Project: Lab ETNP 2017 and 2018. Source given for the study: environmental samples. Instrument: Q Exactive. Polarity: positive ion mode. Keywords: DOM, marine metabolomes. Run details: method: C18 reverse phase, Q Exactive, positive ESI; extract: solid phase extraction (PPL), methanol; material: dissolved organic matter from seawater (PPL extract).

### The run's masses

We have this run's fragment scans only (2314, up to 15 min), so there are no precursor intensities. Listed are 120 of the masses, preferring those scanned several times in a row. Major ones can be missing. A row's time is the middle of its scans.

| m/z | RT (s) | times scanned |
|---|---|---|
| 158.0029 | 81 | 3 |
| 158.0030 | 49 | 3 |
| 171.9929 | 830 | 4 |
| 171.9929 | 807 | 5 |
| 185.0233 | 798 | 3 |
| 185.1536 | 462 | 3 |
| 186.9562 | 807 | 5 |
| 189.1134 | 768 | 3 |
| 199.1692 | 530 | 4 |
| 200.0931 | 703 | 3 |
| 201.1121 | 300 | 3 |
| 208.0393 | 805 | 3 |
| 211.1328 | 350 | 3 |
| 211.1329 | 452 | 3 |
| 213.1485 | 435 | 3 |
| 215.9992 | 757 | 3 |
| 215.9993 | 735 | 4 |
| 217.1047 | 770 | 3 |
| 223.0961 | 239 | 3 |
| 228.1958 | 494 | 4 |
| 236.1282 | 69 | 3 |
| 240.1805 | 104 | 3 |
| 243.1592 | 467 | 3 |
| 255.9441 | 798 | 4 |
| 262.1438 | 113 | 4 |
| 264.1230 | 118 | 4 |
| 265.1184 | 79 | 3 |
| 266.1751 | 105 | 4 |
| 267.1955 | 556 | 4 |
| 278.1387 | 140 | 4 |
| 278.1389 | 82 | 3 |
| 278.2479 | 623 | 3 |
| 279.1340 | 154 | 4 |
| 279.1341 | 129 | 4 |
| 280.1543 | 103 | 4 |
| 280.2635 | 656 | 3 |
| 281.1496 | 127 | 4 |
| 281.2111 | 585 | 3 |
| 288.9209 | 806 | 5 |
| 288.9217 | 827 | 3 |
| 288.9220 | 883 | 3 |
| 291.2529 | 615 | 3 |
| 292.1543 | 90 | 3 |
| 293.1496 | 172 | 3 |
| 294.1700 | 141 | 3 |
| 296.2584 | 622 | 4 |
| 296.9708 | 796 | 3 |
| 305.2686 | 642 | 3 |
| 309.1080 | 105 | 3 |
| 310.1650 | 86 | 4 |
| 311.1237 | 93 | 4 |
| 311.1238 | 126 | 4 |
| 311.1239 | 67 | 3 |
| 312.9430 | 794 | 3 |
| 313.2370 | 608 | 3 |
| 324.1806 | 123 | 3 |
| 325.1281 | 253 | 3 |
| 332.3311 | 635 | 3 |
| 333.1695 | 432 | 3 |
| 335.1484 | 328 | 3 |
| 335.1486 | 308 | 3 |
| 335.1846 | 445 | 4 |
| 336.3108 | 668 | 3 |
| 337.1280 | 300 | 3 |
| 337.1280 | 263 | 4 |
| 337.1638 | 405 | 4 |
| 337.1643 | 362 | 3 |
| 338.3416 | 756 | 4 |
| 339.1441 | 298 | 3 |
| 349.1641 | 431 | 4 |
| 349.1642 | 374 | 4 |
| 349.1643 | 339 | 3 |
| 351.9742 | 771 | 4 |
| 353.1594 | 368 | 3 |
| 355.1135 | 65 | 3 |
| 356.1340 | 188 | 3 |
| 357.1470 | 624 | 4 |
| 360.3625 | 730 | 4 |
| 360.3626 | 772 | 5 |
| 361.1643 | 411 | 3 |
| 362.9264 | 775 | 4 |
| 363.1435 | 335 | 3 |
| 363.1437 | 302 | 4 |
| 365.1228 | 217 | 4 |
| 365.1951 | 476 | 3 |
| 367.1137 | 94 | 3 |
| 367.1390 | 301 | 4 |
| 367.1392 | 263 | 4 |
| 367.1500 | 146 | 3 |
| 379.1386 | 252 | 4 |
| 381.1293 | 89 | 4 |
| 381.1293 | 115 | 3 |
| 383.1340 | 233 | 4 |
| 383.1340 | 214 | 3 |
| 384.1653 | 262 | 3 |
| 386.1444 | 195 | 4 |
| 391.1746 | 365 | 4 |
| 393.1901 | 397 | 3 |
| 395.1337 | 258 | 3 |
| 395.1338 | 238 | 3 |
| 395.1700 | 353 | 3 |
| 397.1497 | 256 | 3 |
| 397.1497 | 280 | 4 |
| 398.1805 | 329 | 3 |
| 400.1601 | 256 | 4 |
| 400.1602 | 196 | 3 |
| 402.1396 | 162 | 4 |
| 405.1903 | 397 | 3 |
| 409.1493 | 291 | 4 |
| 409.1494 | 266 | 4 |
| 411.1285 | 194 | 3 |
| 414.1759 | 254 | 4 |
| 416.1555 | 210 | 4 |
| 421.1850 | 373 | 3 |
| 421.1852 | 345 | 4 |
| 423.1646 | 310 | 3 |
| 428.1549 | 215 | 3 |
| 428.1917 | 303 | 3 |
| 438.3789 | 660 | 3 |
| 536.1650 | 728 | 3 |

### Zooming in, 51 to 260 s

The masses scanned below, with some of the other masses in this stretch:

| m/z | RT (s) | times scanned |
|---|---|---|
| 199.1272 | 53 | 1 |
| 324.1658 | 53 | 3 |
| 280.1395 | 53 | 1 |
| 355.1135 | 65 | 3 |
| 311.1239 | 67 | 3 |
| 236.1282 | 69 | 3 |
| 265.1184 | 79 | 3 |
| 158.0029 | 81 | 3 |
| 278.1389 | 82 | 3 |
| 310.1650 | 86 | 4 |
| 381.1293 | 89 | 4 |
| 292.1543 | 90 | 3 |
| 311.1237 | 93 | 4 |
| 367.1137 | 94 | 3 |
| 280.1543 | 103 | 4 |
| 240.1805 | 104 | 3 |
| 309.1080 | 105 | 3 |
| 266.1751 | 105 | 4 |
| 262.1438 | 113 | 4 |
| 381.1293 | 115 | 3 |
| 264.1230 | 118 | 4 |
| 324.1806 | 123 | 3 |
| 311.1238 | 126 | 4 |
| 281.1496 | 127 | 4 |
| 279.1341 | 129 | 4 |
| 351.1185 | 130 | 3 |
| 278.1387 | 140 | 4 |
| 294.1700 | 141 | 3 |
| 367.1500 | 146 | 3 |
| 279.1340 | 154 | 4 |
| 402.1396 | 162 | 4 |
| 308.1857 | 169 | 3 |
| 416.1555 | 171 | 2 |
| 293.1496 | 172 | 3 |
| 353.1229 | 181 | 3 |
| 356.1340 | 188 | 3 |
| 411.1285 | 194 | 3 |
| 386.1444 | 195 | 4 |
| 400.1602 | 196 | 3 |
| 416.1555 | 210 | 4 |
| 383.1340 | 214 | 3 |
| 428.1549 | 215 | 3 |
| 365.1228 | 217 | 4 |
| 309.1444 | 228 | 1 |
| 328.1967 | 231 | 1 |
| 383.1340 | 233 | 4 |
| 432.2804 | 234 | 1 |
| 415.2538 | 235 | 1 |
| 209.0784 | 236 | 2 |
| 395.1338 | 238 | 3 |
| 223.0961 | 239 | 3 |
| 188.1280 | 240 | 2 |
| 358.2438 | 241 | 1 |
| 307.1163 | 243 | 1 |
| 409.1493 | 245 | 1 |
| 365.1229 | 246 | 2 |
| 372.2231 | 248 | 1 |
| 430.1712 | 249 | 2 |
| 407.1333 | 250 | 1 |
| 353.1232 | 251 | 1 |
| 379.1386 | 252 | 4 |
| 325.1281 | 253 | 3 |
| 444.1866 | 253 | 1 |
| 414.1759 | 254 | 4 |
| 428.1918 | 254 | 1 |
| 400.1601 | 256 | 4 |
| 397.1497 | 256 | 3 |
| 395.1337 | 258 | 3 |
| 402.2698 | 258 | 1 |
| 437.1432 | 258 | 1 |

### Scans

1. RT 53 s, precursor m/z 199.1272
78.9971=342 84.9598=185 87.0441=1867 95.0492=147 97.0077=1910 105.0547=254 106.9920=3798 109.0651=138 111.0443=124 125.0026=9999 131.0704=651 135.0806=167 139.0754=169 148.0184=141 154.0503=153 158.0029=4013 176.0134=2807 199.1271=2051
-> No confident match or formula.

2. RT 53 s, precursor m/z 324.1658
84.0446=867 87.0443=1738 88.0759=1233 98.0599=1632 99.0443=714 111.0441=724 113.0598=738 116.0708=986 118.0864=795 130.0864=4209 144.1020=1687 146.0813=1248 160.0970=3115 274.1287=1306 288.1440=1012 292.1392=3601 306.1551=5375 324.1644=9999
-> Ion formula C13H26NO8+; adduct and structure open. A better scan would help confirm this. Estimated probability 0.97.
Assigned peaks: 324.1644 C13H26NO8+ precursor | 306.1551 C13H24NO7+ (H2O lost) | 292.1392 C12H22NO7+ (CH4O lost) | 288.1440 C13H22NO6+ (2 H2O lost) | 274.1287 C12H20NO6+ | 160.0970 C7H14NO3+ | 146.0813 C6H12NO3+ | 144.1020 C7H14NO2+ | 130.0864 C6H12NO2+ | 118.0864 C5H12NO2+ | 116.0708 C5H10NO2+ | 113.0598 C6H9O2+ | 111.0441 C6H7O2+ | 99.0443 C5H7O2+ | 98.0599 C5H8NO+ | 88.0759 C4H10NO+ | 87.0443 C4H7O2+ | 84.0446 C4H6NO+

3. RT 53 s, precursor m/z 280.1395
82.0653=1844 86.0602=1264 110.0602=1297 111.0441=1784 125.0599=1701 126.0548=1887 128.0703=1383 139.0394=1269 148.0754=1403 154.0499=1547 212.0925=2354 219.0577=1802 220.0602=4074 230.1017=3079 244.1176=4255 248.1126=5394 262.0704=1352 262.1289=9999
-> Ion C11H22NO7+, likely [M+H]+ of C11H21NO7; structure open. Estimated probability 0.83.
Assigned peaks: 262.1289 C11H20NO6+ (H2O lost) | 248.1126 C10H18NO6+ (CH4O lost) | 244.1176 C11H18NO5+ (2 H2O lost) | 230.1017 C10H16NO5+ | 212.0925 C10H14NO4+ | 154.0499 C7H8NO3+ | 148.0754 C9H10NO+ | 139.0394 C7H7O3+ | 128.0703 C6H10NO2+ | 126.0548 C6H8NO2+ | 125.0599 C7H9O2+ | 111.0441 C6H7O2+ | 110.0602 C6H8NO+ | 86.0602 C4H8NO+ | 82.0653 C5H8N+

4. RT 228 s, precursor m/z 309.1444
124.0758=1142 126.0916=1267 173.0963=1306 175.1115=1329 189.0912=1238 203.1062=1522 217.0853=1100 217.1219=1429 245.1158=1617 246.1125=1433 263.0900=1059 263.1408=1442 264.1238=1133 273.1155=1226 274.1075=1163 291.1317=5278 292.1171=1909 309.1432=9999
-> Ion formula C15H21N2O5+; adduct and structure open. A better scan would help confirm this. Estimated probability 0.98.
Assigned peaks: 309.1432 C15H21N2O5+ precursor | 292.1171 C15H18NO5+ (NH3 lost) | 274.1075 C15H16NO4+ (H2O + NH3 lost) | 264.1238 C14H18NO4+ (CH3NO lost) | 246.1125 C14H16NO3+ (CH5NO2 lost) | 217.1219 C14H17O2+ (CH4N2O3 lost) | 217.0853 C13H13O3+ (C2H8N2O2 lost) | 203.1062 C13H15O2+ | 189.0912 C12H13O2+ | 175.1115 C12H15O+ | 173.0963 C12H13O+ | 126.0916 C7H12NO+ | 124.0758 C7H10NO+

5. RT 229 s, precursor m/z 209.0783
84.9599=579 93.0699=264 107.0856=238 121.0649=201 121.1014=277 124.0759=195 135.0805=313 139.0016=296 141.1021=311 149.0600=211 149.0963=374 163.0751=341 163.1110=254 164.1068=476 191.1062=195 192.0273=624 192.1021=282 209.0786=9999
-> Tentative composition C9H14NaO4+. This spectrum alone may not be enough to confirm it.

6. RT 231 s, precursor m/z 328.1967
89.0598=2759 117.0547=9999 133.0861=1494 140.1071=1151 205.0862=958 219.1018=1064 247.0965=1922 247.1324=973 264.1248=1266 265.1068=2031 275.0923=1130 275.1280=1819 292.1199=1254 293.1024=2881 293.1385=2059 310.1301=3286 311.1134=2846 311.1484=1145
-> [M+NH4]+ of C13H26O8; a weak lead is COC(=O)COCCOCCOCCOCCOCCO or something close to it. Some main peaks are unassigned, so the spectrum may be mixed.

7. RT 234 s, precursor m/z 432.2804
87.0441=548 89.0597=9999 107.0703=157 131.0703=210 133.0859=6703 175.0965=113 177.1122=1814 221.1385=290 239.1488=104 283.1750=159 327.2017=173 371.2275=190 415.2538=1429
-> Likely Nonaethylene glycol, OCCOCCOCCOCCOCCOCCOCCOCCOCCO (C18H38O10, [M+NH4]+). Estimated probability 0.88.
Chance of each structure for C18H38O10 [M+NH4]+: Nonaethylene glycol, OCCOCCOCCOCCOCCOCCOCCOCCOCCO (0.88) | none of these (0.12)
Assigned peaks: 415.2538 C18H39O10+ (NH3 lost) | 177.1122 C8H17O4+ from *CCOCCOCCOCCO | 133.0859 C6H13O3+ from *CCOCCOCCO | 89.0597 C4H9O2+ from *CCOCCO | 87.0441 C4H7O2+

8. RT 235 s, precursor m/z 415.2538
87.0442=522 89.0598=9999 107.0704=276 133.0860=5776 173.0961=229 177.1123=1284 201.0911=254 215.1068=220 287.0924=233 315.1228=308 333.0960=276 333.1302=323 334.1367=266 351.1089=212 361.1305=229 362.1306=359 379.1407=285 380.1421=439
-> Comes out with scan 7, and together they fit one molecule, C18H38O10, as [M+NH4]+ there and [M+H]+ here. Likely Nonaethylene glycol, OCCOCCOCCOCCOCCOCCOCCOCCOCCO (C18H38O10, [M+H]+). Estimated probability 0.88. Class: Organooxygen compounds.
Chance of each structure for C18H38O10 [M+H]+: Nonaethylene glycol, OCCOCCOCCOCCOCCOCCOCCOCCOCCO (0.88) | none of these (0.12)
Assigned peaks: 177.1123 C8H17O4+ from *CCOCCOCCOCCO | 133.0860 C6H13O3+ from *CCOCCOCCO | 89.0598 C4H9O2+ from *CCOCCO | 87.0442 C4H7O2+

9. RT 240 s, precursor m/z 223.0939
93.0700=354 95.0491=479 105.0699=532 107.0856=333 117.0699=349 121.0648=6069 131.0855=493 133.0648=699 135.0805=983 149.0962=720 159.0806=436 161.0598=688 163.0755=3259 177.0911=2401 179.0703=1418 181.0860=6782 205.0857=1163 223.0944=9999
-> Ion C10H16NaO4+, likely [M+Na]+ of C10H16O4; structure open. A better scan would help confirm this. Estimated probability 0.81.
Chance of each structure for C10H16O4 [M+Na]+: Camphoric acid, CC1(C(=O)O)CCC(C(=O)O)C1(C)C (0.08) | none of these (0.92)
Assigned peaks: 223.0944 C10H16NaO4+ precursor | 181.0860 C10H13O3+ | 163.0755 C10H11O2+ | 149.0962 C10H13O+ | 135.0805 C9H11O+ | 133.0648 C9H9O+ | 131.0855 C10H11+ | 121.0648 C8H9O+ | 117.0699 C9H9+ | 107.0856 C8H11+ | 105.0699 C8H9+ | 95.0491 C6H7O+ | 93.0700 C7H9+

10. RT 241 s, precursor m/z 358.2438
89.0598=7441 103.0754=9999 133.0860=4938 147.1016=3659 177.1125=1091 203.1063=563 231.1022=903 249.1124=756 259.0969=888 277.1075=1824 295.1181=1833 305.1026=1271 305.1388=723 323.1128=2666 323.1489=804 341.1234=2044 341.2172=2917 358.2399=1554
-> [M+NH4]+ of C15H32O8; a weak lead is COCCOCCOCCOCCOCCOCCOCCO or something close to it. Estimated probability 0.51.
Chance of each structure for C15H32O8 [M+NH4]+: COCCOCCOCCOCCOCCOCCOCCO (0.40) | none of these (0.60)
Assigned peaks: 358.2399 C15H36NO8+ precursor | 341.2172 C15H33O8+ (NH3 lost) | 177.1125 C8H17O4+ | 147.1016 C7H15O3+ | 133.0860 C6H13O3+ | 103.0754 C5H11O2+ | 89.0598 C4H9O2+

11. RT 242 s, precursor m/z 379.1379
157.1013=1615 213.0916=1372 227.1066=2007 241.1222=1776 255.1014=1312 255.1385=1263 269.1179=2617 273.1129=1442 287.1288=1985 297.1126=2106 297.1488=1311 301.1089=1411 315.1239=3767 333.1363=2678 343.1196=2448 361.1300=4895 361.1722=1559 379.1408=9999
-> Ion formula C19H23O8+; adduct and structure open. Estimated probability 0.98.
Assigned peaks: 379.1408 C19H23O8+ precursor | 297.1126 C18H17O4+ | 287.1288 C17H19O4+ (C2H4O4 lost) | 273.1129 C16H17O4+ | 269.1179 C17H17O3+ | 255.1385 C17H19O2+ | 255.1014 C16H15O3+ | 241.1222 C16H17O2+ | 227.1066 C15H15O2+ | 213.0916 C14H13O2+ | 157.1013 C12H13+

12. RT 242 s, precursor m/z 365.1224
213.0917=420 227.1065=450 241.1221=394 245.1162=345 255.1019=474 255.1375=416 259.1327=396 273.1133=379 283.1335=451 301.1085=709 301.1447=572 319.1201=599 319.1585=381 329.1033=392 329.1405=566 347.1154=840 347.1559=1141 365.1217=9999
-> Tentative composition C18H21O8+. Estimated probability 0.85.
Assigned peaks: 365.1217 C18H21O8+ precursor | 259.1327 C16H19O3+ | 255.1019 C16H15O3+ | 241.1221 C16H17O2+ | 227.1065 C15H15O2+ | 213.0917 C14H13O2+

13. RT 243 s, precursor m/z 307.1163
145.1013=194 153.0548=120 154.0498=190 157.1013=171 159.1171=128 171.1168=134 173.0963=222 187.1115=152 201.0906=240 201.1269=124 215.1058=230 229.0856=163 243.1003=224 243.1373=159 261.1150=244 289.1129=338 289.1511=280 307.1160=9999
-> Tentative composition C14H20NaO6+. Estimated probability 0.68.
Assigned peaks: 307.1160 C14H20NaO6+ precursor | 229.0856 C14H13O3+ | 215.1058 C14H15O2+ | 201.0906 C13H13O2+ | 187.1115 C13H15O+ | 173.0963 C12H13O+ | 171.1168 C13H15+ | 159.1171 C12H15+ | 157.1013 C12H13+ | 153.0548 C8H9O3+ | 145.1013 C11H13+

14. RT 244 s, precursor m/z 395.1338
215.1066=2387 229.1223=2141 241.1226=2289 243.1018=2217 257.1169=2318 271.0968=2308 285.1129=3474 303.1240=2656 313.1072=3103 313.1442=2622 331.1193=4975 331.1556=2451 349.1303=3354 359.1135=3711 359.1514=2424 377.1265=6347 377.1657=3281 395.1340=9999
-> Ion C19H23O9+, likely [M+H]+ of C19H22O9; structure open. Estimated probability 0.94.
Assigned peaks: 395.1340 C19H23O9+ precursor | 359.1135 C19H19O7+ (2 H2O lost) | 313.1072 C18H17O5+ | 285.1129 C17H17O4+ | 271.0968 C16H15O4+ | 257.1169 C16H17O3+ | 243.1018 C15H15O3+ | 241.1226 C16H17O2+ | 229.1223 C15H17O2+ | 215.1066 C14H15O2+

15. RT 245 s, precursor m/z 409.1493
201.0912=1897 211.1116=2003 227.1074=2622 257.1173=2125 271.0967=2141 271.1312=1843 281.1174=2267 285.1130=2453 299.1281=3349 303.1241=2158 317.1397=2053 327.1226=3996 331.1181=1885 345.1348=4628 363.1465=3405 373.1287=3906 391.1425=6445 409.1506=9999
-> Ion formula C20H25O9+; adduct and structure open. Estimated probability 1.00.
Assigned peaks: 409.1506 C20H25O9+ precursor | 373.1287 C20H21O7+ (2 H2O lost) | 331.1181 C18H19O6+ (C2H6O3 lost) | 327.1226 C19H19O5+ | 299.1281 C18H19O4+ | 285.1130 C17H17O4+ | 281.1174 C18H17O3+ | 271.0967 C16H15O4+ | 257.1173 C16H17O3+ | 227.1074 C15H15O2+ | 211.1116 C15H15O+ | 201.0912 C13H13O2+

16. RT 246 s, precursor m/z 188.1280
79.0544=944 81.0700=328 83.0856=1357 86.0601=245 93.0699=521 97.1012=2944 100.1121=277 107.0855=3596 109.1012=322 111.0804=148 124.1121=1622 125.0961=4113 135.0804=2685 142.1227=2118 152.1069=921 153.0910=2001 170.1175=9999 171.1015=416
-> [M+H]+ of C9H17NO3; best candidate, uncertain: 9-amino-9-oxononanoic acid, NC(=O)CCCCCCCC(=O)O. Estimated probability 0.53. Class: Fatty Acyls.
Chance of each structure for C9H17NO3 [M+H]+: 9-amino-9-oxononanoic acid, NC(=O)CCCCCCCC(=O)O (0.53) | 8-amino-7-oxononanoic acid, CC(N)C(=O)CCCCCC(=O)O (0.07) | 8-amino-2-methyl-8-oxooctanoic acid, CC(CCCCCC(N)=O)C(=O)O (0.05) | none of these (0.35)
Assigned peaks: 171.1015 C9H15O3+ (NH3 lost) | 170.1175 C9H16NO2+ (H2O lost) | 153.0910 C9H13O2+ (H2O + NH3 lost) | 152.1069 C9H14NO+ (2 H2O lost) | 142.1227 C8H16NO+ (CH2O2 lost) | 135.0804 C9H11O+ (2 H2O + NH3 lost) | 125.0961 C8H13O+ (CH5NO2 lost) | 124.1121 C8H14N+ (CH2O2 + H2O lost) | 107.0855 C8H11+ | 97.1012 C7H13+ (C2H5NO3 lost) | 93.0699 C7H9+ | 83.0856 C6H11+ | 79.0544 C6H7+

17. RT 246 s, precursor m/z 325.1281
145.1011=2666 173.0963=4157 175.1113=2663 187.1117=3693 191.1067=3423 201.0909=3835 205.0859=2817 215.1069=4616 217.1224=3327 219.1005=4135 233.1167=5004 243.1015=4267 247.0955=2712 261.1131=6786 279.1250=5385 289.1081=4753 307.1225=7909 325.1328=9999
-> Precursor loses 2 H2O to 289.1081, CH2O2 + H2O to 261.1131. Small ions: 145.1011 C11H13+.

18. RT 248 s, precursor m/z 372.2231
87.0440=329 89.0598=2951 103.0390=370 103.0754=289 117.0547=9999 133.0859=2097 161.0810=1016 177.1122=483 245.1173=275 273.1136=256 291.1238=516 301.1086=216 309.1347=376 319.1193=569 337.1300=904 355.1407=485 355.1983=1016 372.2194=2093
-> Likely COC(=O)COCCOCCOCCOCCOCCOCCO (C15H30O9, [M+NH4]+). Estimated probability 0.72. Class: Carboxylic acids and derivatives.
Chance of each structure for C15H30O9 [M+NH4]+: COC(=O)COCCOCCOCCOCCOCCOCCO (0.72) | O=C(O)CCOCCOCCOCCOCCOCCOCCO (0.05) | none of these (0.23)
Assigned peaks: 372.2194 C15H34NO9+ precursor | 177.1122 C8H17O4+ from *CCOCCOCCOCCO | 161.0810 C7H13O4+ | 133.0859 C6H13O3+ from *CCOCCOCCO | 117.0547 C5H9O3+ | 89.0598 C4H9O2+ from *CCOCCO

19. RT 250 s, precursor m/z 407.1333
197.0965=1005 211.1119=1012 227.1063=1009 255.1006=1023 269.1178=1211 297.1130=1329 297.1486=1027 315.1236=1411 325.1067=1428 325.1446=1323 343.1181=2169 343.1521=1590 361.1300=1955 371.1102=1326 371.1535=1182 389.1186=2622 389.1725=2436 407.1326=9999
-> Probably not a sample metabolite as such: calcium adduct ion, CaC18H27N2O4S+. Estimated probability 0.73.

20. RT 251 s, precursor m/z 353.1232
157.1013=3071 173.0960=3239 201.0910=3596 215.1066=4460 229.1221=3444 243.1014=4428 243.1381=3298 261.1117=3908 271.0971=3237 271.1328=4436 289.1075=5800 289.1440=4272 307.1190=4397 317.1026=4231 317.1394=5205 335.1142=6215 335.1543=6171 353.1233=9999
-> Ion C17H21O8+, likely [M+H]+ of C17H20O8; structure open. Estimated probability 0.88.
Assigned peaks: 353.1233 C17H21O8+ precursor | 317.1026 C17H17O6+ (2 H2O lost) | 289.1075 C16H17O5+ (CH2O2 + H2O lost) | 271.0971 C16H15O4+ | 261.1117 C15H17O4+ (C2H4O4 lost) | 243.1014 C15H15O3+ | 229.1221 C15H17O2+ | 215.1066 C14H15O2+ | 201.0910 C13H13O2+ | 173.0960 C12H13O+ | 157.1013 C12H13+

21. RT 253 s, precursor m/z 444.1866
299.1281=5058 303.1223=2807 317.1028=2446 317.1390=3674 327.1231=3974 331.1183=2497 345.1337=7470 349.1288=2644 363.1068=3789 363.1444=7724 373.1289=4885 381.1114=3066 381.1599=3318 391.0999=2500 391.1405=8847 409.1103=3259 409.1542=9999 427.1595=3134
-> Ion C20H30NO10+, likely [M+NH4]+ of C20H26O10; structure open. Estimated probability 0.96.
Assigned peaks: 427.1595 C20H27O10+ (NH3 lost) | 373.1289 C20H21O7+ | 363.1444 C19H23O7+ | 363.1068 C18H19O8+ | 349.1288 C18H21O7+ | 345.1337 C19H21O6+ | 331.1183 C18H19O6+ | 327.1231 C19H19O5+ | 317.1390 C18H21O5+ | 317.1028 C17H17O6+ | 303.1223 C17H19O5+ | 299.1281 C18H19O4+

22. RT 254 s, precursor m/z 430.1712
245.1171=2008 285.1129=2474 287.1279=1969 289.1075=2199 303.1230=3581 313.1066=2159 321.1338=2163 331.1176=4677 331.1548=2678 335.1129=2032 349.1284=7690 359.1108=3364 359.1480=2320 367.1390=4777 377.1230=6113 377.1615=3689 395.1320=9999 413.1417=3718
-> Ion C19H28NO10+, likely [M+NH4]+ of C19H24O10; structure open. Estimated probability 0.97.
Assigned peaks: 377.1230 C19H21O8+ (2 H2O + NH3 lost) | 367.1390 C18H23O8+ (CH5NO2 lost) | 349.1284 C18H21O7+ | 335.1129 C17H19O7+ | 331.1176 C18H19O6+ | 321.1338 C17H21O6+ | 313.1066 C18H17O5+ | 303.1230 C17H19O5+ | 289.1075 C16H17O5+ | 287.1279 C17H19O4+ | 285.1129 C17H17O4+ | 245.1171 C15H17O3+

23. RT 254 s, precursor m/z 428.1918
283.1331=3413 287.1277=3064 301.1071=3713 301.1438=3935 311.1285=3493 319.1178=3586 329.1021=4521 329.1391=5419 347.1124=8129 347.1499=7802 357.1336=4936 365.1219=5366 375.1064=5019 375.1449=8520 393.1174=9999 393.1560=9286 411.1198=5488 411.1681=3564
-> Ion C20H30NO9+, likely [M+NH4]+ of C20H26O9; structure open. Estimated probability 0.95.
Assigned peaks: 375.1449 C20H23O7+ (2 H2O + NH3 lost) | 357.1336 C20H21O6+ | 347.1499 C19H23O6+ | 347.1124 C18H19O7+ | 329.1391 C19H21O5+ | 329.1021 C18H17O6+ | 319.1178 C17H19O6+ | 311.1285 C19H19O4+ | 301.1438 C18H21O4+ | 301.1071 C17H17O5+ | 287.1277 C17H19O4+ | 283.1331 C18H19O3+

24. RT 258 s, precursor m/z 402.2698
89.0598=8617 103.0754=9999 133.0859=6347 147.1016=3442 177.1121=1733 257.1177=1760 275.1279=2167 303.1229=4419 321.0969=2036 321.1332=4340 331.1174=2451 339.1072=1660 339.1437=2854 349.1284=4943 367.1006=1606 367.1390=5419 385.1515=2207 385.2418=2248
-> [M+NH4]+ of C17H36O9; a weak lead is COCCOCCOCCOCCOCCOCCOCCOCCO or something close to it. Some main peaks are unassigned, so the spectrum may be mixed.

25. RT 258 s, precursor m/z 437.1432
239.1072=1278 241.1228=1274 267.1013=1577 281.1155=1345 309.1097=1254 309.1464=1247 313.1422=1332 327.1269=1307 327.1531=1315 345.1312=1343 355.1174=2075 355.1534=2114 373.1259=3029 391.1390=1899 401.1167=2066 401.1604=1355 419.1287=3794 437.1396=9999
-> Reads as metal adduct ion. Estimated probability 0.80.

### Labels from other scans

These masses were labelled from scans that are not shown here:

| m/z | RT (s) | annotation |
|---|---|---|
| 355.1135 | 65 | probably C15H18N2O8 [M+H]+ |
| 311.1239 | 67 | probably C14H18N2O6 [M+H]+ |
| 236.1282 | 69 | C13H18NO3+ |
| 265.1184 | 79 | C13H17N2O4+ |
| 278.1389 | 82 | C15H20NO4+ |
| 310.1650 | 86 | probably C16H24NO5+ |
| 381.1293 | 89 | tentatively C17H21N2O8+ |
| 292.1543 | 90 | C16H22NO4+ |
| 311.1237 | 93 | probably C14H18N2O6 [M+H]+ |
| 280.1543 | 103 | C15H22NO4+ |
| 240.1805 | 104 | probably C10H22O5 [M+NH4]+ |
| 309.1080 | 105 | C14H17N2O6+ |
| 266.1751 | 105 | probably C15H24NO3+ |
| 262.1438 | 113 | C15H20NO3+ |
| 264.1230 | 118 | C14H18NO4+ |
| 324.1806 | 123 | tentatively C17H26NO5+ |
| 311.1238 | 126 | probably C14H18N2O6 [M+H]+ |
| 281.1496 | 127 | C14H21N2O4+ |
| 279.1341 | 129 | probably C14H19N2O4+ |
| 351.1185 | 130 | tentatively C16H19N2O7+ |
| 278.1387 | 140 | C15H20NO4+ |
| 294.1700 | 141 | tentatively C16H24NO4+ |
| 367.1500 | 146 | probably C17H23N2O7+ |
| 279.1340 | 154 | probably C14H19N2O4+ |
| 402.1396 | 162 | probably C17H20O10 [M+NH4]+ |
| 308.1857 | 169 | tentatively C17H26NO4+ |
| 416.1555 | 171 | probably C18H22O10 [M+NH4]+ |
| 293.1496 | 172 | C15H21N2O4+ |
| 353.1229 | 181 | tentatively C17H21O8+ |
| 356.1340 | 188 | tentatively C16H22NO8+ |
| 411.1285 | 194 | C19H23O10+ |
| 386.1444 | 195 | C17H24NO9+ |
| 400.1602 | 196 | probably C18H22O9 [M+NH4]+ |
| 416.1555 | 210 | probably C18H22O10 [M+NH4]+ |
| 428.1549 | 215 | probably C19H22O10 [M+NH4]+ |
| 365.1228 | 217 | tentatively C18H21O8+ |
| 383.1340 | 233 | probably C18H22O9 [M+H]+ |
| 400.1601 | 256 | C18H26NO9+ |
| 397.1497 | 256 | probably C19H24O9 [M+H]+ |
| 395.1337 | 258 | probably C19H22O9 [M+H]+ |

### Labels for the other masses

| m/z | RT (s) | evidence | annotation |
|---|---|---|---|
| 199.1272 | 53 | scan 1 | unknown |
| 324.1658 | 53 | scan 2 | probably C13H26NO8+ |
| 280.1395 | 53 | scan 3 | probably C11H21NO7 [M+H]+ |
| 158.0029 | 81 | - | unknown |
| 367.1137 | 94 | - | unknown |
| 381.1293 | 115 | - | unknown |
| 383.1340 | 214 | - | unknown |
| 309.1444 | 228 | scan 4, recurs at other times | probably C15H21N2O5+ (perhaps background, or a peak's tail) |
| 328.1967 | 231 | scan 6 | tentatively COC(=O)COCCOCCOCCOCCOCCO or an isomer, C13H26O8 [M+NH4]+ (the spectrum may be mixed), usually a lab contaminant |
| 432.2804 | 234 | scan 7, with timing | probably [M+NH4]+ of the molecule that gives 415.2538 (likely Nonaethylene glycol), usually a lab contaminant |
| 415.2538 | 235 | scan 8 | likely Nonaethylene glycol, C18H38O10 [M+H]+, usually a lab contaminant |
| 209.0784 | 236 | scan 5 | tentatively C9H14NaO4+ |
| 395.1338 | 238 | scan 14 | probably C19H22O9 [M+H]+ |
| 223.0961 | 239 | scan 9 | probably C10H16O4 [M+Na]+ |
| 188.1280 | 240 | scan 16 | tentatively 9-amino-9-oxononanoic acid, C9H17NO3 [M+H]+ |
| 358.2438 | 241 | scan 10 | tentatively COCCOCCOCCOCCOCCOCCOCCO or an isomer, C15H32O8 [M+NH4]+, usually a lab contaminant |
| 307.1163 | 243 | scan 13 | tentatively C14H20NaO6+ |
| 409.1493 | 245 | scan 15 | C20H25O9+ |
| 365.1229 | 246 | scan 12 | tentatively C18H21O8+ |
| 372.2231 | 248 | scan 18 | likely COC(=O)COCCOCCOCCOCCOCCOCCO, C15H30O9 [M+NH4]+, usually a lab contaminant |
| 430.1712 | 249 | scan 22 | probably C19H24O10 [M+NH4]+ |
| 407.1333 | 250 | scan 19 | probably a calcium adduct ion |
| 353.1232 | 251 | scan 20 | probably C17H20O8 [M+H]+ |
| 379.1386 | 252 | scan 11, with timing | probably [M+H-H2O]+ of the molecule that gives 397.1497 (C19H24O9) |
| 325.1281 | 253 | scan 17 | unknown |
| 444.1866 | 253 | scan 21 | probably C20H26O10 [M+NH4]+ |
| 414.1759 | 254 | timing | probably [M+NH4]+ of the molecule that gives 397.1497 (C19H24O9) |
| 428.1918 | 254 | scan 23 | probably C20H26O9 [M+NH4]+ |
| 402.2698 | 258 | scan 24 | tentatively COCCOCCOCCOCCOCCOCCOCCOCCO or an isomer, C17H36O9 [M+NH4]+ (the spectrum may be mixed), usually a lab contaminant |
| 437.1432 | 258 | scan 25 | probably a metal adduct ion |

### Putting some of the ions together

- At 235 s, 2 masses probably come from one molecule, likely Nonaethylene glycol (C18H38O10), usually a lab contaminant: 415.2538 [M+H]+ and 432.2804 [M+NH4]+.
- At 256 s, 3 masses probably come from one molecule, C19H24O9: 397.1497 [M+H]+, 414.1759 [M+NH4]+ and 379.1386 [M+H-H2O]+.